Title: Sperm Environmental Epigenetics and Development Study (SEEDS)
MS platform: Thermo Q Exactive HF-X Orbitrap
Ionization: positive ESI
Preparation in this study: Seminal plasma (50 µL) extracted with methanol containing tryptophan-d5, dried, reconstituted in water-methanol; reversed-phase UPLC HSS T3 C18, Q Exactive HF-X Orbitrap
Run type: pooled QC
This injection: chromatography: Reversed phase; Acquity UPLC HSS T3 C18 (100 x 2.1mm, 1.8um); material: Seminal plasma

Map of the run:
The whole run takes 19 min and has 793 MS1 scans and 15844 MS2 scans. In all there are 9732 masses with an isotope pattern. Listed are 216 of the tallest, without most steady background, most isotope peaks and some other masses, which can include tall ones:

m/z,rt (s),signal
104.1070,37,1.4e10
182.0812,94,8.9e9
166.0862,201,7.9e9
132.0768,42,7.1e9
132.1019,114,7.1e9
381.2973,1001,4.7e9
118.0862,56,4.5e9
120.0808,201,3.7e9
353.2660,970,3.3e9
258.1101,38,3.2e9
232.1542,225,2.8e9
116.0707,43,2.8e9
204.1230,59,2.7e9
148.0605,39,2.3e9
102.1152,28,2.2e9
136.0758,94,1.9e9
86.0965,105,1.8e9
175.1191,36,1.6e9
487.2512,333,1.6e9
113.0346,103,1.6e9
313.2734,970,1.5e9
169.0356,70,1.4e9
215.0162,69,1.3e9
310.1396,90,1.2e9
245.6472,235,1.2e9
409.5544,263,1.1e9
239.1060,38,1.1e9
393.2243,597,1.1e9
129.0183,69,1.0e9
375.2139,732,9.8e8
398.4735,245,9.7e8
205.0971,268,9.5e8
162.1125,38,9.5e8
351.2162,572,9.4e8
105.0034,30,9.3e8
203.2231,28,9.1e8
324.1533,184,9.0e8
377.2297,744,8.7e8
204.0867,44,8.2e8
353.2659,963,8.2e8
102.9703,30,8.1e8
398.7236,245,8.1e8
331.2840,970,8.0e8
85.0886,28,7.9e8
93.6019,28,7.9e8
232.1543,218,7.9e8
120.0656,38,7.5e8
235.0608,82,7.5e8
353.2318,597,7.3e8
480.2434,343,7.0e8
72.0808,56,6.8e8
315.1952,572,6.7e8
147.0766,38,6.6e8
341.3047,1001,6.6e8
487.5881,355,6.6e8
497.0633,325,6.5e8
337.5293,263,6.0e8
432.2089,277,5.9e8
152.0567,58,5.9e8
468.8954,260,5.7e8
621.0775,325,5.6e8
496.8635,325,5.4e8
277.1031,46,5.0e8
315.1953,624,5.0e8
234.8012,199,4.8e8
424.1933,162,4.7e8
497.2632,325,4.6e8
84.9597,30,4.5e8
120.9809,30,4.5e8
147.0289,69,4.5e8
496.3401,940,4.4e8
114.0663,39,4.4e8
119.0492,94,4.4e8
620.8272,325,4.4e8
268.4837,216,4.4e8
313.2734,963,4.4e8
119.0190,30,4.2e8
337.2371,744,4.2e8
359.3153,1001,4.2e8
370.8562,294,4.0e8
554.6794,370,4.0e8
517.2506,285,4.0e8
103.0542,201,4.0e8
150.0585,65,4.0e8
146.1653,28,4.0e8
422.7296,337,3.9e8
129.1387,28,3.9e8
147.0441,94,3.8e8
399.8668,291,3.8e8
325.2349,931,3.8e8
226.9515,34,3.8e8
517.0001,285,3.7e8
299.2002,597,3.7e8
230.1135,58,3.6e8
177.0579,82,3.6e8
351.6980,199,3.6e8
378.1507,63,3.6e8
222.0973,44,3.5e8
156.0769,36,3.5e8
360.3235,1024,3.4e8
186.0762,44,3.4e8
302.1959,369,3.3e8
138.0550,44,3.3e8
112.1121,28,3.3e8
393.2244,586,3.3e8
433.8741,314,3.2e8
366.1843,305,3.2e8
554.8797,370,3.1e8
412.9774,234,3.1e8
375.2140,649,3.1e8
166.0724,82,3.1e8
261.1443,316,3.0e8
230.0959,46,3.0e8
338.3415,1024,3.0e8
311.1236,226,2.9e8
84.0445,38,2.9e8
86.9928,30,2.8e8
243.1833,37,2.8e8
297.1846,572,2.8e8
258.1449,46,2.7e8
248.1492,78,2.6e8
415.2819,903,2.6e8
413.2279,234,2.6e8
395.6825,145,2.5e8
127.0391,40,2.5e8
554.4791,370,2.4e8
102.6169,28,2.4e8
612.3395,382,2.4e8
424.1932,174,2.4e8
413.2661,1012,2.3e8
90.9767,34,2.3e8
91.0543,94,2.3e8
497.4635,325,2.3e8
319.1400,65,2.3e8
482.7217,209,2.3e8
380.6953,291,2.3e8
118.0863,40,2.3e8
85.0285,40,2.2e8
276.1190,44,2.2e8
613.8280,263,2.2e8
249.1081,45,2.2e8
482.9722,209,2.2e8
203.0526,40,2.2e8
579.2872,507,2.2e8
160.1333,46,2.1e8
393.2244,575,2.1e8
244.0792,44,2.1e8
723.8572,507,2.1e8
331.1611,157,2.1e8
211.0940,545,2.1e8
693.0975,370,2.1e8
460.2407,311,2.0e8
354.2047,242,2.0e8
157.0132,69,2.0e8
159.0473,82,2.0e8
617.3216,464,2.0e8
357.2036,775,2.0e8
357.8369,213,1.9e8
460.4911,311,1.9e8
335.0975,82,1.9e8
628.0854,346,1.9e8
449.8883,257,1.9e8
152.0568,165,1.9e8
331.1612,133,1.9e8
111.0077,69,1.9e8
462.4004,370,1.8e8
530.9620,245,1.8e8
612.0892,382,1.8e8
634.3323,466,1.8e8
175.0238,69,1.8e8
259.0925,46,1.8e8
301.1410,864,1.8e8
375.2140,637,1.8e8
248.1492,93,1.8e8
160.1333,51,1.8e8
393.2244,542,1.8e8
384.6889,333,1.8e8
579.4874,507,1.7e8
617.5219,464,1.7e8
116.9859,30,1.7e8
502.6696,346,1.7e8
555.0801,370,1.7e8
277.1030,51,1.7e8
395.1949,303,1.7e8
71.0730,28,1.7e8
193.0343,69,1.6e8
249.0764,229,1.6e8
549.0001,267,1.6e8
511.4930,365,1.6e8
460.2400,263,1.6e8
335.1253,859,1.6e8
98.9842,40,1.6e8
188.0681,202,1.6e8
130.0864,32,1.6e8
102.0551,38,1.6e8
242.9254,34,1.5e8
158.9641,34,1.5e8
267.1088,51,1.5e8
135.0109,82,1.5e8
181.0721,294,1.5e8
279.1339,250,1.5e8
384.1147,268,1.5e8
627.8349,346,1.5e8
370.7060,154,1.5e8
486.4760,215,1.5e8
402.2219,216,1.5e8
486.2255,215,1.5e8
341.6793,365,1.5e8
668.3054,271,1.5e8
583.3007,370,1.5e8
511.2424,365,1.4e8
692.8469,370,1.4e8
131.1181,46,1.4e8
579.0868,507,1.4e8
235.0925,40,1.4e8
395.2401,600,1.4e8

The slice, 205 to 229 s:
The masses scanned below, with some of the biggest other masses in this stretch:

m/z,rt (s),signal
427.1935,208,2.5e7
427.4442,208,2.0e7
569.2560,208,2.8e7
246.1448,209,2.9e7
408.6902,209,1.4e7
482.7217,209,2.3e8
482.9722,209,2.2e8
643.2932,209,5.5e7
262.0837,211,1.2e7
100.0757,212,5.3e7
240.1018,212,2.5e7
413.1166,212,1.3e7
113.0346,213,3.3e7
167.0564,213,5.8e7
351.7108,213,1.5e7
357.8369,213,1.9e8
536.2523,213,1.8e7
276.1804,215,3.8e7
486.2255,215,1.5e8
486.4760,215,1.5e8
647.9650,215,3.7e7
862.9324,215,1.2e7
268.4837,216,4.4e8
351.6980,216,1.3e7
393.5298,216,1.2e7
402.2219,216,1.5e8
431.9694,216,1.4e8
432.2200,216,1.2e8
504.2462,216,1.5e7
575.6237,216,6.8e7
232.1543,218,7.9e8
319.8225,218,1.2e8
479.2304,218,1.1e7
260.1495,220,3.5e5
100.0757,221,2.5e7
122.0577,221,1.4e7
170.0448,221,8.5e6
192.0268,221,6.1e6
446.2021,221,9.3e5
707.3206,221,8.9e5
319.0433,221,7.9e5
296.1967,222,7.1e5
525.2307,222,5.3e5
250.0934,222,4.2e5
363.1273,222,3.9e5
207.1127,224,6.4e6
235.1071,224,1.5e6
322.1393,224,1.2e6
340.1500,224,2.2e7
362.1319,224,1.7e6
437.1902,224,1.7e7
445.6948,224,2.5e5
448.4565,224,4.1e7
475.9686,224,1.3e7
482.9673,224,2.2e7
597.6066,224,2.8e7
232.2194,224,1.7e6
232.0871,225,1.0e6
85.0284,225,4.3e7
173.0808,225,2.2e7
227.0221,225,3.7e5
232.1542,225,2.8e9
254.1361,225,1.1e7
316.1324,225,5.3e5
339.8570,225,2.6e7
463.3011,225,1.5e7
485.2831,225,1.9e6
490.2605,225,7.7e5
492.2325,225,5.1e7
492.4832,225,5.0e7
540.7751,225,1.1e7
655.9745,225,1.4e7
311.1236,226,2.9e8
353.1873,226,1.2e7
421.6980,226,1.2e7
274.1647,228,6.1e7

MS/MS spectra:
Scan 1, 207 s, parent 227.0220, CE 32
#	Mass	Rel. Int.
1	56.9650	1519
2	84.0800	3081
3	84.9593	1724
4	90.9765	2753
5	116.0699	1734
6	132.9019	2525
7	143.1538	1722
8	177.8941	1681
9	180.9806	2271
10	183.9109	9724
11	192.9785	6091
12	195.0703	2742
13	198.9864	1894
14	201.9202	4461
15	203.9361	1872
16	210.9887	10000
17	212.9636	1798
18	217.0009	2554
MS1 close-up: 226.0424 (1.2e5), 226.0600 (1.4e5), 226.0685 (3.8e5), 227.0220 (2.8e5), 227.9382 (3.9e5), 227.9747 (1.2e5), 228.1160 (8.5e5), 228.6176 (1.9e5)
Reads as inorganic or metal-containing ion. (p = 0.80)

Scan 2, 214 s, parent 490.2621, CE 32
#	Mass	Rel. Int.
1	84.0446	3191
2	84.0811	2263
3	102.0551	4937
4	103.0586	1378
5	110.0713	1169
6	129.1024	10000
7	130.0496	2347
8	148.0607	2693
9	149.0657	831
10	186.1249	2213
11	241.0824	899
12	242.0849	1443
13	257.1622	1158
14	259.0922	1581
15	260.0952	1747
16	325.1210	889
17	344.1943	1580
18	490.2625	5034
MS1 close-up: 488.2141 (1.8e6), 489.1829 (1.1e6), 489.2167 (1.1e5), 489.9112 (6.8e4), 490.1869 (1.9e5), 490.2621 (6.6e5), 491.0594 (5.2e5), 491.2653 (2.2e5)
Ion C19H36N7O8+, likely [M+H]+ of C19H35N7O8; structure open. A better scan would help confirm this. (p = 0.93).
Assigned peaks:
- 490.2625: C19H36N7O8+ (precursor)
- 259.0922: C10H15N2O6+
- 241.0824: C10H13N2O5+
- 148.0607: C5H10NO4+
- 130.0496: C5H8NO3+
- 129.1024: C6H13N2O+
- 110.0713: C5H8N3+
- 102.0551: C4H8NO2+
- 84.0811: C5H10N+
- 84.0446: C4H6NO+

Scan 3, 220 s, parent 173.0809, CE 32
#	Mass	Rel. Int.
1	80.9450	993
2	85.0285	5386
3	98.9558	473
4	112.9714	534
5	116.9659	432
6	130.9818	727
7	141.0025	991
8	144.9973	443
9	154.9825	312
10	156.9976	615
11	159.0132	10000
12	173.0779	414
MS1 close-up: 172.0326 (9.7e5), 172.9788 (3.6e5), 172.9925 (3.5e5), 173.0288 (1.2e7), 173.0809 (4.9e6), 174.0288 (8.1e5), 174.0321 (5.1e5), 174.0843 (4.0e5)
The ion is C8H13O4+. A better scan would help confirm this. Some main peaks are unassigned, so the spectrum may be mixed. The spectrum may be mixed.

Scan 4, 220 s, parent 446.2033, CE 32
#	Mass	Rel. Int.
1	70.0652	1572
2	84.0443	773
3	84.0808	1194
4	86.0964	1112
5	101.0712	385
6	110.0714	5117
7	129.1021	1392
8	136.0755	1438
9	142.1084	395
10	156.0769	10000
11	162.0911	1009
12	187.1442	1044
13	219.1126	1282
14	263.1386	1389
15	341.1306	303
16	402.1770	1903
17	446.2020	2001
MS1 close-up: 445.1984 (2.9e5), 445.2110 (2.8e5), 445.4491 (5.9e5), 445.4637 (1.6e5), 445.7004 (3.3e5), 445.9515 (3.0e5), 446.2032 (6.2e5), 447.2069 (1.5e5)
Ion formula probably C21H28N5O6+. (p = 0.51) The spectrum may be mixed.
Assigned peaks:
- 446.2020: C21H28N5O6+ (precursor)
- 402.1770: C19H24N5O5+ (C2H4O lost)
- 263.1386: C14H19N2O3+ (C7H9N3O3 lost)
- 219.1126: C12H15N2O2+
- 187.1442: C9H19N2O2+
- 162.0911: C10H12NO+
- 156.0769: C6H10N3O2+
- 136.0755: C8H10NO+
- 129.1021: C6H13N2O+
- 110.0714: C5H8N3+
- 86.0964: C5H12N+
- 84.0808: C5H10N+
- 84.0443: C4H6NO+
- 70.0652: C4H8N+

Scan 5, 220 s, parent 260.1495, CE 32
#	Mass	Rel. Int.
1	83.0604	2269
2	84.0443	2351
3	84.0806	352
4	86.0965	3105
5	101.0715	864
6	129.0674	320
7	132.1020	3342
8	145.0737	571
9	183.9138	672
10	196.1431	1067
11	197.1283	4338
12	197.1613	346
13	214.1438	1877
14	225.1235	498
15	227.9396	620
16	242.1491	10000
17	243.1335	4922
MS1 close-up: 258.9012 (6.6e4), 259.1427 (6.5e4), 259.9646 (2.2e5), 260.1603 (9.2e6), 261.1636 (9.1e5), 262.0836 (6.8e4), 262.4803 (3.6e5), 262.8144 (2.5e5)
The ion is C12H22NO5+. This ion alone may not settle the call. Some main peaks are unassigned, so the spectrum may be mixed. The spectrum may be mixed.

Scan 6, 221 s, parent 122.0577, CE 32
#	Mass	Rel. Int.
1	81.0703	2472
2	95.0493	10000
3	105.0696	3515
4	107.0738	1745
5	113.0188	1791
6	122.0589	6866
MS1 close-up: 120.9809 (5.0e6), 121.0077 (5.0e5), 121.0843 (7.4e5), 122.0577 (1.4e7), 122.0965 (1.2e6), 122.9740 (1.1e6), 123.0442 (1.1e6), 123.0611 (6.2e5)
Unknown.

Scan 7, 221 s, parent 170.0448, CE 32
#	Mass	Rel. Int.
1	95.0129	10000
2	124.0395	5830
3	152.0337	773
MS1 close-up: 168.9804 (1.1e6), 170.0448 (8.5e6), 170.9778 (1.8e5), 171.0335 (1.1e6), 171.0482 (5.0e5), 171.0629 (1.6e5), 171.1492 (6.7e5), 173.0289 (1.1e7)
Best structure, with high confidence: N-(2-furoyl)glycine, O=C(O)CNC(=O)c1ccco1 (C7H7NO4, [M+H]+). (p = 0.96).
Assigned peaks:
- 152.0337: C7H6NO3+ (H2O lost)
- 124.0395: C6H6NO2+ (CH2O2 lost)
- 95.0129: C5H3O2+ from *C(=O)c1ccco1
Chance of each structure for C7H7NO4 [M+H]+:
- N-(2-furoyl)glycine, O=C(O)CNC(=O)c1ccco1 (0.96)
- other (0.04)

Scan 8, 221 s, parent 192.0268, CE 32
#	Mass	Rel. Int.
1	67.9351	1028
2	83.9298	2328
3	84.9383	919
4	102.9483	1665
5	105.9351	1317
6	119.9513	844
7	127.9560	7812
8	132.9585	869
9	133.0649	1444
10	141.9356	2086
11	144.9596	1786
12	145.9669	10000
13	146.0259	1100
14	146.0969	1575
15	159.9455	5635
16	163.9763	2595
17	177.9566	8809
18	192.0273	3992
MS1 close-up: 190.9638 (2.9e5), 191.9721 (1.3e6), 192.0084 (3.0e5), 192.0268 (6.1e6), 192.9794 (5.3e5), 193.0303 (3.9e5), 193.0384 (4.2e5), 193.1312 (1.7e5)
Comes out with scan 7, and together they fit one molecule, C7H7NO4, as [M+H]+ there and [M+Na]+ here. That would make the ion C7H7NNaO4+.

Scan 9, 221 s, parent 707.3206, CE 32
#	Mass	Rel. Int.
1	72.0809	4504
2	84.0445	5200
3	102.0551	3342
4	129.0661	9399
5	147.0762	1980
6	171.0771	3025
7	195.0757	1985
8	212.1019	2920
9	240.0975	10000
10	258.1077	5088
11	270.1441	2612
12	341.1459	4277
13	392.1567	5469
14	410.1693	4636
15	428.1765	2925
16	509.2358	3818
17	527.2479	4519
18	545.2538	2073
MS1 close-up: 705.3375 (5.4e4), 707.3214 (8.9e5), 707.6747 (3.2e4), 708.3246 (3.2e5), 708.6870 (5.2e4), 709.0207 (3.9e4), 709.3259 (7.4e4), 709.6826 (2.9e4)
Ion C27H47N8O14+, likely [M+H]+ of C27H46N8O14; structure open. (p = 0.94). Likely class: Polypeptides.
Assigned peaks:
- 410.1693: C19H26N2O8+•
- 270.1441: C12H20N3O4+
- 240.0975: C10H14N3O4+
- 212.1019: C7H12N6O2+•
- 195.0757: C9H11N2O3+
- 171.0771: C7H11N2O3+
- 147.0762: C5H11N2O3+
- 129.0661: C5H9N2O2+
- 102.0551: C4H8NO2+
- 84.0445: C4H6NO+
- 72.0809: C4H10N+

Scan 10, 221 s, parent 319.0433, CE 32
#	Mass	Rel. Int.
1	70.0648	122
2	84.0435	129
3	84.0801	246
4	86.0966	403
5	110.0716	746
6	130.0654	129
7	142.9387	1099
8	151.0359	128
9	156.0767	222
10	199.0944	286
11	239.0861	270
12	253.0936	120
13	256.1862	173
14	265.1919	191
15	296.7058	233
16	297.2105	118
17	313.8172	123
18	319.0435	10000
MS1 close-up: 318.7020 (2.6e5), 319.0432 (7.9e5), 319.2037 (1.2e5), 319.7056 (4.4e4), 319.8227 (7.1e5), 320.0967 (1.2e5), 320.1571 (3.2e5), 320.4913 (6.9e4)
Ion formula probably C11H12KN4O5+. This ion alone may not settle the call. (p = 0.73).
Assigned peaks:
- 319.0435: C11H12KN4O5+ (precursor)
- 156.0767: C6H10N3O2+ (C5H2KNO3 lost)
- 151.0359: C3H7N2O5+ (C8H5KN2 lost)
- 142.9387: C2KO5+ (C9H12N4 lost)
- 130.0654: C9H8N+ (C2H4KN3O5 lost)
- 110.0716: C5H8N3+
- 84.0801: C5H10N+
- 84.0435: C4H6NO+
- 70.0648: C4H8N+

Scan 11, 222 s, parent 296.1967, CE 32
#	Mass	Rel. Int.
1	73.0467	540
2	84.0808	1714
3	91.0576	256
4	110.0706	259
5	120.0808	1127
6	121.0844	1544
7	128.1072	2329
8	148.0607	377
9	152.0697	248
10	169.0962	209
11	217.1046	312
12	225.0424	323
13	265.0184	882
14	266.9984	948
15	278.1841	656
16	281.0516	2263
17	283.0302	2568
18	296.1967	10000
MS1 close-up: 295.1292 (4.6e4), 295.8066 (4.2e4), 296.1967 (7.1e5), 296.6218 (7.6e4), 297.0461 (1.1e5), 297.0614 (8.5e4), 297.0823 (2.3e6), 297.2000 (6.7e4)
Small ions: 128.1072 C7H14NO+, 120.0808 C8H10N+, 84.0808 C5H10N+. Commonly read as 120.0808 (phenylalanine immonium), 84.0808 (lysine or pipecolate immonium), though other structures fit.

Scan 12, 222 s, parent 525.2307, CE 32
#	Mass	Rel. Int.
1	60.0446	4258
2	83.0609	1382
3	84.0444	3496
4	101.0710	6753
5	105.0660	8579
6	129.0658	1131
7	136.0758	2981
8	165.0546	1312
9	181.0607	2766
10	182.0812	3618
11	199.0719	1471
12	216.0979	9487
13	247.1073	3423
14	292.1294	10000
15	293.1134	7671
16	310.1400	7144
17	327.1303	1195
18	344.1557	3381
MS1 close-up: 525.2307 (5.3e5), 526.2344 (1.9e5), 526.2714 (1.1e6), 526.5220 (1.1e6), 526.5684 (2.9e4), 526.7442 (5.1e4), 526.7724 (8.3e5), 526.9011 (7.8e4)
Ion C22H33N6O9+, likely [M+H]+ of C22H32N6O9; structure open. (p = 0.99). Likely class: Polypeptides.
Assigned peaks:
- 344.1557: C13H22N5O6+ (C9H11NO3 lost)
- 327.1303: C13H19N4O6+ (C9H14N2O3 lost)
- 310.1400: C14H20N3O5+
- 293.1134: C14H17N2O5+
- 292.1294: C14H18N3O4+
- 247.1073: C13H15N2O3+
- 216.0979: C8H14N3O4+
- 182.0812: C9H12NO3+
- 181.0607: C8H9N2O3+
- 165.0546: C9H9O3+
- 136.0758: C8H10NO+
- 129.0658: C5H9N2O2+
- 105.0660: C3H9N2O2+
- 101.0710: C4H9N2O+
- 84.0444: C4H6NO+
- 83.0609: C4H7N2+
- 60.0446: C2H6NO+
Chance of each structure for C22H32N6O9 [M+H]+:
- NC(=O)CCC(NC(=O)C(N)CO)C(=O)NC(CCC(N)=O)C(=O)NC(Cc1ccc(O)cc1)C(=O)O (in silico) (0.21)
- other (0.79)

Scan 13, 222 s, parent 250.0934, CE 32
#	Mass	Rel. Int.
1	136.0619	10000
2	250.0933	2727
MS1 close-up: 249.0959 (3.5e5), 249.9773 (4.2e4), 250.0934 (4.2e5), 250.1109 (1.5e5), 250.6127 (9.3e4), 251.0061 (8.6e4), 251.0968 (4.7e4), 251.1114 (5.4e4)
Ion formula probably C10H12N5O3+. A better scan would help confirm this. (p = 0.79).
Assigned peaks:
- 250.0933: C10H12N5O3+ (precursor)
- 136.0619: C5H6N5+ (C5H6O3 lost)
Chance of each structure for C10H11N5O3 [M+H]+:
- Nc1ncnc2c1ncn2C1OC(CO)C2OC21 (0.06)
- 2-(6-aminopurin-9-yl)-5-methylideneoxolane-3,4-diol, C=C1OC(n2cnc3c(N)ncnc32)C(O)C1O (0.04)
- 3-(6-aminopurin-9-yl)-2-oxabicyclo[3.1.0]hexane-4,6-diol, Nc1ncnc2c1ncn2C1OC2C(O)C2C1O (0.03)
- other (0.87)

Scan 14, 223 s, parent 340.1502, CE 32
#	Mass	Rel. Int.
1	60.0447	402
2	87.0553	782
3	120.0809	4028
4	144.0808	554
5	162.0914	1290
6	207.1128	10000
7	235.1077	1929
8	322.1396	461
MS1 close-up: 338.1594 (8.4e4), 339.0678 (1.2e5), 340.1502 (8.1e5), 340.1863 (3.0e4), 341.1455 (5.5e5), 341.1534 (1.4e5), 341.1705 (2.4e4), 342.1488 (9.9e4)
Tentatively Ser-Phe-Ser, NC(CO)C(=O)NC(Cc1ccccc1)C(=O)NC(CO)C(=O)O or a related isomer (C15H21N3O6, [M+H]+). (p = 0.64).
Assigned peaks:
- 322.1396: C15H20N3O5+ (H2O lost)
- 235.1077: C12H15N2O3+ (C3H7NO3 lost)
- 207.1128: C11H15N2O2+ (C4H7NO4 lost)
- 162.0914: C10H12NO+ (C5H10N2O5 lost)
- 144.0808: C10H10N+ (C5H12N2O6 lost)
- 120.0809: C8H10N+
- 87.0553: C3H7N2O+
- 60.0447: C2H6NO+

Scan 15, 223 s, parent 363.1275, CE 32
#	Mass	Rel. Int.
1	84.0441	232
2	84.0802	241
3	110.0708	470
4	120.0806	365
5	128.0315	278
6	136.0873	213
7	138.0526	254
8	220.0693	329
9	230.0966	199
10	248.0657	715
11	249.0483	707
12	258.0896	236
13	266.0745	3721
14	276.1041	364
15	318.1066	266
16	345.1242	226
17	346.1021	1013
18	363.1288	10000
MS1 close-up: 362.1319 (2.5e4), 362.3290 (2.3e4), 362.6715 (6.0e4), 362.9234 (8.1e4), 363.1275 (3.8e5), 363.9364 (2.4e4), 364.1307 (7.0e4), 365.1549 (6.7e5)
Ion C14H20N4NaO6+, likely [M+Na]+ of C14H20N4O6; structure open. (p = 0.99). Likely class: Polypeptides.
Assigned peaks:
- 363.1288: C14H20N4NaO6+ (precursor)
- 346.1021: C14H17N3NaO6+ (NH3 lost)
- 318.1066: C13H17N3NaO5+ (CH3NO lost)
- 266.0745: C9H13N3NaO5+ (C5H7NO lost)
- 249.0483: C9H10N2NaO5+ (C5H10N2O lost)
- 248.0657: C11H13NaO5+•
- 220.0693: C8H11N3NaO3+ (C6H9NO3 lost)
- 138.0526: C5H9NNaO2+
- 136.0873: C7H10N3+
- 128.0315: C3H7NNaO3+
- 120.0806: C8H10N+
- 110.0708: C5H8N3+
- 84.0802: C5H10N+
- 84.0441: C4H6NO+
Chance of each structure for C14H20N4O6 [M+Na]+:
- NC(=O)CC(NC(=O)C1CCC(=O)N1)C(=O)N1CCCC1C(=O)O (in silico) (0.13)
- other (0.87)

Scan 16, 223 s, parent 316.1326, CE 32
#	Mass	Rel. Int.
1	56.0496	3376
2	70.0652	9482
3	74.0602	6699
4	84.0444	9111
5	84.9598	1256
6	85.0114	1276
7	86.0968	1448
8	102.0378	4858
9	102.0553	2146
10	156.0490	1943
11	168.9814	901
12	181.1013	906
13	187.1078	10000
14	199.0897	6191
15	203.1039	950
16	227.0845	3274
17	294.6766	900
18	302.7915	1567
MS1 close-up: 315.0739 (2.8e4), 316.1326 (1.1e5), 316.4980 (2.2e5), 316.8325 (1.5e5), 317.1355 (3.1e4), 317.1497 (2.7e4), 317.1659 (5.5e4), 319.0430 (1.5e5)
Tentative formulas, best first: C13H22N3O4S+, score 0.58. If right, neutral C13H21N3O4S, [M+H]+. Assuming C13H22N3O4S+: fragments: 227.0845 C10H15N2O2S+, 199.0897 C9H15N2OS+, 187.1078 C8H15N2O3+, 181.1013 C6H17N2O2S+, 102.0553 C4H8NO2+, 102.0378 C4H8NS+, 86.0968 C5H12N+, 85.0114 C4H5S+, 84.0444 C4H6NO+, 74.0602 C3H8NO+, 70.0652 C4H8N+, 56.0496 C3H6N+. The spectrum may be mixed.

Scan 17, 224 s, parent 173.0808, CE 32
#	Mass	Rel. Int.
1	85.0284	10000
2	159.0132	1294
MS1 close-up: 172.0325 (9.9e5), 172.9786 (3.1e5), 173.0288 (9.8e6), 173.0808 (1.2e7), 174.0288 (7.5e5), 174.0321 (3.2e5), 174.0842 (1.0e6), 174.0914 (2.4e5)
The ion is C8H13O4+. Possibly formed in the source. (p = 0.94).
Assigned peaks:
- 85.0284: C4H5O2+ (C4H8O2 lost)

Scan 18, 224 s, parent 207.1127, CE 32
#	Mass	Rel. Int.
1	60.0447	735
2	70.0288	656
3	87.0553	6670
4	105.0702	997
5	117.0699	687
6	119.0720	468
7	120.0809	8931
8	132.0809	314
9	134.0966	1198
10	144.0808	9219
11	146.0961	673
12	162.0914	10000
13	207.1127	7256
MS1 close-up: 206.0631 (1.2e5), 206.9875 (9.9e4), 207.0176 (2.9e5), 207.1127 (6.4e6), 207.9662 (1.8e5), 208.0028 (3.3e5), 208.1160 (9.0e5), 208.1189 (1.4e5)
Comes out with scan 14, whose fragments include this mass, so it may be a piece formed before the scan. From this scan alone: The ion is C11H15N2O2+. Possibly formed in the source. (p = 0.99).
Assigned peaks:
- 207.1127: C11H15N2O2+ (precursor)
- 162.0914: C10H12NO+ (CH3NO lost)
- 146.0961: C10H12N+ (CH3NO2 lost)
- 144.0808: C10H10N+ (CH5NO2 lost)
- 134.0966: C9H12N+ (C2H3NO2 lost)
- 120.0809: C8H10N+ (C3H5NO2 lost)
- 117.0699: C9H9+ (C2H6N2O2 lost)
- 105.0702: C8H9+ (C3H6N2O2 lost)
- 87.0553: C3H7N2O+ (C8H8O lost)
- 70.0288: C3H4NO+ (C8H11NO lost)
- 60.0447: C2H6NO+ (C9H9NO lost)

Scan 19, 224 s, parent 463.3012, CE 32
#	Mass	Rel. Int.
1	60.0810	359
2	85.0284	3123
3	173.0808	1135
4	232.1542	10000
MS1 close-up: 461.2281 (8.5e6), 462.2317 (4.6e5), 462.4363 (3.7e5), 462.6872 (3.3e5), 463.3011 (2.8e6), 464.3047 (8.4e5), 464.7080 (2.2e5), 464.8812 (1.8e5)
The ion is C22H43N2O8+. (p = 0.97).
Assigned peaks:
- 232.1542: C11H22NO4+
- 173.0808: C8H13O4+
- 85.0284: C4H5O2+

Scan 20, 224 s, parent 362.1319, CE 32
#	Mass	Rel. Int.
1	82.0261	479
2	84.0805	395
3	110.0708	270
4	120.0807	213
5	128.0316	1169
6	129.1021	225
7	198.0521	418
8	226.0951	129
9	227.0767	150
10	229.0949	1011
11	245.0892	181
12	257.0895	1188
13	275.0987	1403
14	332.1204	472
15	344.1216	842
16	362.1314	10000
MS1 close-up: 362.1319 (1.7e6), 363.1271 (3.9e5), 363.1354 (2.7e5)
Appears at about the same time as scan 14, and the two masses fit one molecule, C15H21N3O6, as [M+H]+ there and [M+Na]+ here. So this ion is probably C15H21N3NaO6+.
Assigned peaks:
- 362.1314: C15H21N3NaO6+ (precursor)
- 344.1216: C15H19N3NaO5+ (H2O lost)
- 257.0895: C12H14N2NaO3+ (C3H7NO3 lost)
- 245.0892: C11H14N2NaO3+ (C4H7NO3 lost)
- 229.0949: C11H14N2NaO2+ (C4H7NO4 lost)
- 226.0951: C11H13N3NaO+ (C4H8O5 lost)
- 198.0521: C10H9NNaO2+ (C5H12N2O4 lost)
- 129.1021: C6H13N2O+
- 128.0316: C3H7NNaO3+
- 120.0807: C8H10N+
- 110.0708: C5H8N3+
- 84.0805: C5H10N+
- 82.0261: C2H5NNaO+

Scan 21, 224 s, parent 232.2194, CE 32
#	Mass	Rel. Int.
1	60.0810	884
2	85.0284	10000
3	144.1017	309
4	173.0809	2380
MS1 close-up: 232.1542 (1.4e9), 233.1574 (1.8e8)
No confident match or formula. The spectrum may be mixed.

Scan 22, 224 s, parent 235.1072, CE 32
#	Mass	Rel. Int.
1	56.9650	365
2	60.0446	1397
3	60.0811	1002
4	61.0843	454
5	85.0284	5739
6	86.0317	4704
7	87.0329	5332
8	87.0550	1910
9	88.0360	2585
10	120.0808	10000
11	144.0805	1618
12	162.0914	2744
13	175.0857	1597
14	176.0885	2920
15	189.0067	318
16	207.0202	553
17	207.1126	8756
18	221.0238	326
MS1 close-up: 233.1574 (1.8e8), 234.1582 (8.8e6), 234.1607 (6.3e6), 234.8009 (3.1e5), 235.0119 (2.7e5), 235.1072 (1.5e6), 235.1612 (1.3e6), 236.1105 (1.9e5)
Comes out with scan 14, which has this ion among its fragments, so it may be a piece formed before the scan. Without that clue: Tentatively CYCLO(-PHE-SER), O=C1NC(Cc2ccccc2)C(=O)NC1CO or a related isomer (C12H14N2O3, [M+H]+). A better scan would help confirm this. (p = 0.57) The spectrum may be mixed.
Assigned peaks:
- 207.1126: C11H15N2O2+ (CO lost)
- 162.0914: C10H12NO+ (C2H3NO2 lost)
- 144.0805: C10H10N+ (C2H5NO3 lost)
- 120.0808: C8H10N+ (C4H5NO3 lost)
- 87.0550: C3H7N2O+ (C9H8O2 lost)
- 85.0284: C4H5O2+ (C8H10N2O lost)
- 60.0811: C3H10N+ (C9H5NO3 lost)
- 60.0446: C2H6NO+ (C10H9NO2 lost)

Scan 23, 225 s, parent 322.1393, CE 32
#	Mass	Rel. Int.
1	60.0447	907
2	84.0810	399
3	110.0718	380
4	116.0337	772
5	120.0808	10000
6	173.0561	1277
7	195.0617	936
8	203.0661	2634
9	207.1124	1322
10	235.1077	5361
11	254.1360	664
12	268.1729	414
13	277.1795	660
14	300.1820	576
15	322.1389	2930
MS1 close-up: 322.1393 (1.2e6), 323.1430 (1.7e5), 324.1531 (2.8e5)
Ion formula probably C15H20N3O5+. (p = 0.87).
Assigned peaks:
- 322.1389: C15H20N3O5+ (precursor)
- 235.1077: C12H15N2O3+ (C3H5NO2 lost)
- 207.1124: C11H15N2O2+ (C4H5NO3 lost)
- 203.0661: C7H11N2O5+ (C8H9N lost)
- 173.0561: C6H9N2O4+ (C9H11NO lost)
- 120.0808: C8H10N+
- 116.0337: C4H6NO3+
- 60.0447: C2H6NO+

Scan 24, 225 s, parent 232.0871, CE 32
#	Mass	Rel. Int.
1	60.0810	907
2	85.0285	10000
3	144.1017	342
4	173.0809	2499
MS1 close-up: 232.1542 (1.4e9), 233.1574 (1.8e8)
Small ions: 60.0810 C3H10N+. The spectrum may be mixed.

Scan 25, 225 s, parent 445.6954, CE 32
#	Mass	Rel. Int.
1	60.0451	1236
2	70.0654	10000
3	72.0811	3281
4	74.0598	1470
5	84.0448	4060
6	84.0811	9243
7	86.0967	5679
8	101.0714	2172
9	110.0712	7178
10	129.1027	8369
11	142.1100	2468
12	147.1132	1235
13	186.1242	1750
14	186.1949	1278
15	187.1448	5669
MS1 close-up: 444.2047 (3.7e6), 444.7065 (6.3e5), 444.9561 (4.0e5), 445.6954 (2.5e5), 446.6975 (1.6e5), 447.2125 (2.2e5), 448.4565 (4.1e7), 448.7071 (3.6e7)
Small ions: 147.1132 C6H15N2O2+, 129.1027 C6H13N2O+, 110.0712 C5H8N3+, 101.0714 C4H9N2O+, 86.0967 C5H12N+, 84.0811 C5H10N+, 84.0448 C4H6NO+, 74.0598 C3H8NO+, 72.0811 C4H10N+, 70.0654 C4H8N+. Commonly read as 110.0712 (histidine immonium), 86.0967 (leucine or isoleucine immonium), 84.0811 (lysine or pipecolate immonium), though other structures fit. The spectrum may be mixed.

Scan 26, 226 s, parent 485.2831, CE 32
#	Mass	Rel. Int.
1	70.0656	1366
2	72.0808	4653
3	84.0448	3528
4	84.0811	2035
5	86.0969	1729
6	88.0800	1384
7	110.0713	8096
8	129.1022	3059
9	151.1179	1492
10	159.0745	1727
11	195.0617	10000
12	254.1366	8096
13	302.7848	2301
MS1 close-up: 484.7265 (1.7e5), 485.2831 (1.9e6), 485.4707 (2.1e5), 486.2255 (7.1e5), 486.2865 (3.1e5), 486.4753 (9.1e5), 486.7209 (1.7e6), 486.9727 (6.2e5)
The ion is C22H42N2NaO8+. (p = 0.97). Likely class: Fatty Acyls.
Assigned peaks:
- 254.1366: C11H21NNaO4+
- 195.0617: C5H11N2O6+
- 159.0745: C4H12N2NaO3+
- 129.1022: C6H13N2O+
- 86.0969: C5H12N+
- 84.0811: C5H10N+
- 84.0448: C4H6NO+
- 72.0808: C4H10N+
- 70.0656: C4H8N+

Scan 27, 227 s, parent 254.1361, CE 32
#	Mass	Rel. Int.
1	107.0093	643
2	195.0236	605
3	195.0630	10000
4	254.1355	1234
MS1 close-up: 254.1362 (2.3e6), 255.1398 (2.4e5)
Ion formula probably C11H21NNaO4+. (p = 0.89).
Assigned peaks:
- 254.1355: C11H21NNaO4+ (precursor)
- 195.0630: C8H12NaO4+ (C3H9N lost)

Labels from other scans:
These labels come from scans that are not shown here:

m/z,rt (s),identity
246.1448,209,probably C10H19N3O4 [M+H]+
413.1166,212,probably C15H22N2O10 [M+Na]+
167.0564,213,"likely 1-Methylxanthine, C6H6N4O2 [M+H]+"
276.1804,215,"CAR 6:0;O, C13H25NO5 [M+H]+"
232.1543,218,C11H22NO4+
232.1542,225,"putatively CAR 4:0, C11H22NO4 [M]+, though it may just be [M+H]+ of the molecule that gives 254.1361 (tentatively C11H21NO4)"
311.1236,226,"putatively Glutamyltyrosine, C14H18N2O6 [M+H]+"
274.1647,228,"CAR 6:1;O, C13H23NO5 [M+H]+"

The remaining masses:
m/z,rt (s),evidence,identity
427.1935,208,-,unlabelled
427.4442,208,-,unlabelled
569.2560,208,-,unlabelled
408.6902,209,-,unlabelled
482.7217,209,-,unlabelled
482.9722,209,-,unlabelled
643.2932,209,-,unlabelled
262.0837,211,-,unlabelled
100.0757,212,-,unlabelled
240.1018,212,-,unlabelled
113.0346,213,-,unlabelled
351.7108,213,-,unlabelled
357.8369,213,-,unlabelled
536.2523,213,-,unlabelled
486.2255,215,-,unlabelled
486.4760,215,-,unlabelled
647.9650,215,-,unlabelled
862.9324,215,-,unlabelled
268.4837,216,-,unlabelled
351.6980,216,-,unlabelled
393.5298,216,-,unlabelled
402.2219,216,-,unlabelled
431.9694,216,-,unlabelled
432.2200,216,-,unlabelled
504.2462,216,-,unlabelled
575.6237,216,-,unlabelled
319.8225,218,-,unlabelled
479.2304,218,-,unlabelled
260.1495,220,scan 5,probably C12H22NO5+ (the spectrum may be mixed)
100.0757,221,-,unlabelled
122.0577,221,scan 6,unlabelled
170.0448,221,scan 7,"N-(2-furoyl)glycine, C7H7NO4 [M+H]+"
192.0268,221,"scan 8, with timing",probably [M+Na]+ of the molecule that gives 170.0448 (N-(2-furoyl)glycine)
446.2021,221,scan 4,tentatively C21H28N5O6+ (the spectrum may be mixed)
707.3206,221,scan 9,probably C27H46N8O14 [M+H]+
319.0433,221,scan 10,tentatively C11H12KN4O5+
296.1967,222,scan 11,unlabelled
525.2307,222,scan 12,probably C22H32N6O9 [M+H]+
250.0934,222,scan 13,tentatively C10H12N5O3+
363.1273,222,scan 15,probably C14H20N4O6 [M+Na]+
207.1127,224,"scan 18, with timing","C11H15N2O2+, probably an in-source fragment of the molecule that gives 340.1500 (tentatively Ser-Phe-Ser or an isomer)"
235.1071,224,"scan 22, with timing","tentatively CYCLO(-PHE-SER) or an isomer, C12H14N2O3 [M+H]+ (the spectrum may be mixed), though it may just be an in-source fragment of the molecule that gives 340.1500 (tentatively Ser-Phe-Ser or an isomer)"
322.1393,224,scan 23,tentatively C15H20N3O5+
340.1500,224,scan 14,"tentatively Ser-Phe-Ser or an isomer, C15H21N3O6 [M+H]+"
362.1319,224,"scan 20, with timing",probably [M+Na]+ of the molecule that gives 340.1500 (tentatively Ser-Phe-Ser or an isomer)
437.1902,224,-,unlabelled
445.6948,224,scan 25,unlabelled
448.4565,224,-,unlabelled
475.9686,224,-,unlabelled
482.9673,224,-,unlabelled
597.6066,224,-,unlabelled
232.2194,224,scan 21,unlabelled
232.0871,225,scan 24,unlabelled
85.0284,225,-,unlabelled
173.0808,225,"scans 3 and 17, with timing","C8H13O4+, probably an in-source fragment of the molecule that gives 463.3011 (C22H43N2O8+)"
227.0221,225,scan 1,probably an inorganic or metal-containing ion
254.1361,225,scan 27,"tentatively C11H21NNaO4+, which with 463.3011 and 485.2831 fits [M+Na]+ of C11H21NO4"
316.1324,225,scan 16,unlabelled
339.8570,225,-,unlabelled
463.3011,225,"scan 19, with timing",probably [2M+H]+ of the molecule that gives 254.1361 (tentatively C11H21NO4)
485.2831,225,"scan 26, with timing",probably [2M+Na]+ of the molecule that gives 254.1361 (tentatively C11H21NO4)
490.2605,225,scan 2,probably C19H35N7O8 [M+H]+
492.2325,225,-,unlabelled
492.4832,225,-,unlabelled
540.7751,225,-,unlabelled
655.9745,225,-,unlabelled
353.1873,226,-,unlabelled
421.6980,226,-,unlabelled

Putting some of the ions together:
- At 221 s, 2 masses probably come from one molecule, N-(2-furoyl)glycine (C7H7NO4): 170.0448 [M+H]+ and 192.0268 [M+Na]+.
- At 224 s, 3 masses probably come from one molecule, tentatively Ser-Phe-Ser or an isomer (C15H21N3O6): 340.1500 [M+H]+, 362.1319 [M+Na]+ and 207.1127 fragment.
- At 225 s, 3 masses probably come from one molecule, C11H21NO4: 254.1361 [M+Na]+, 463.3011 [2M+H]+ and 485.2831 [2M+Na]+.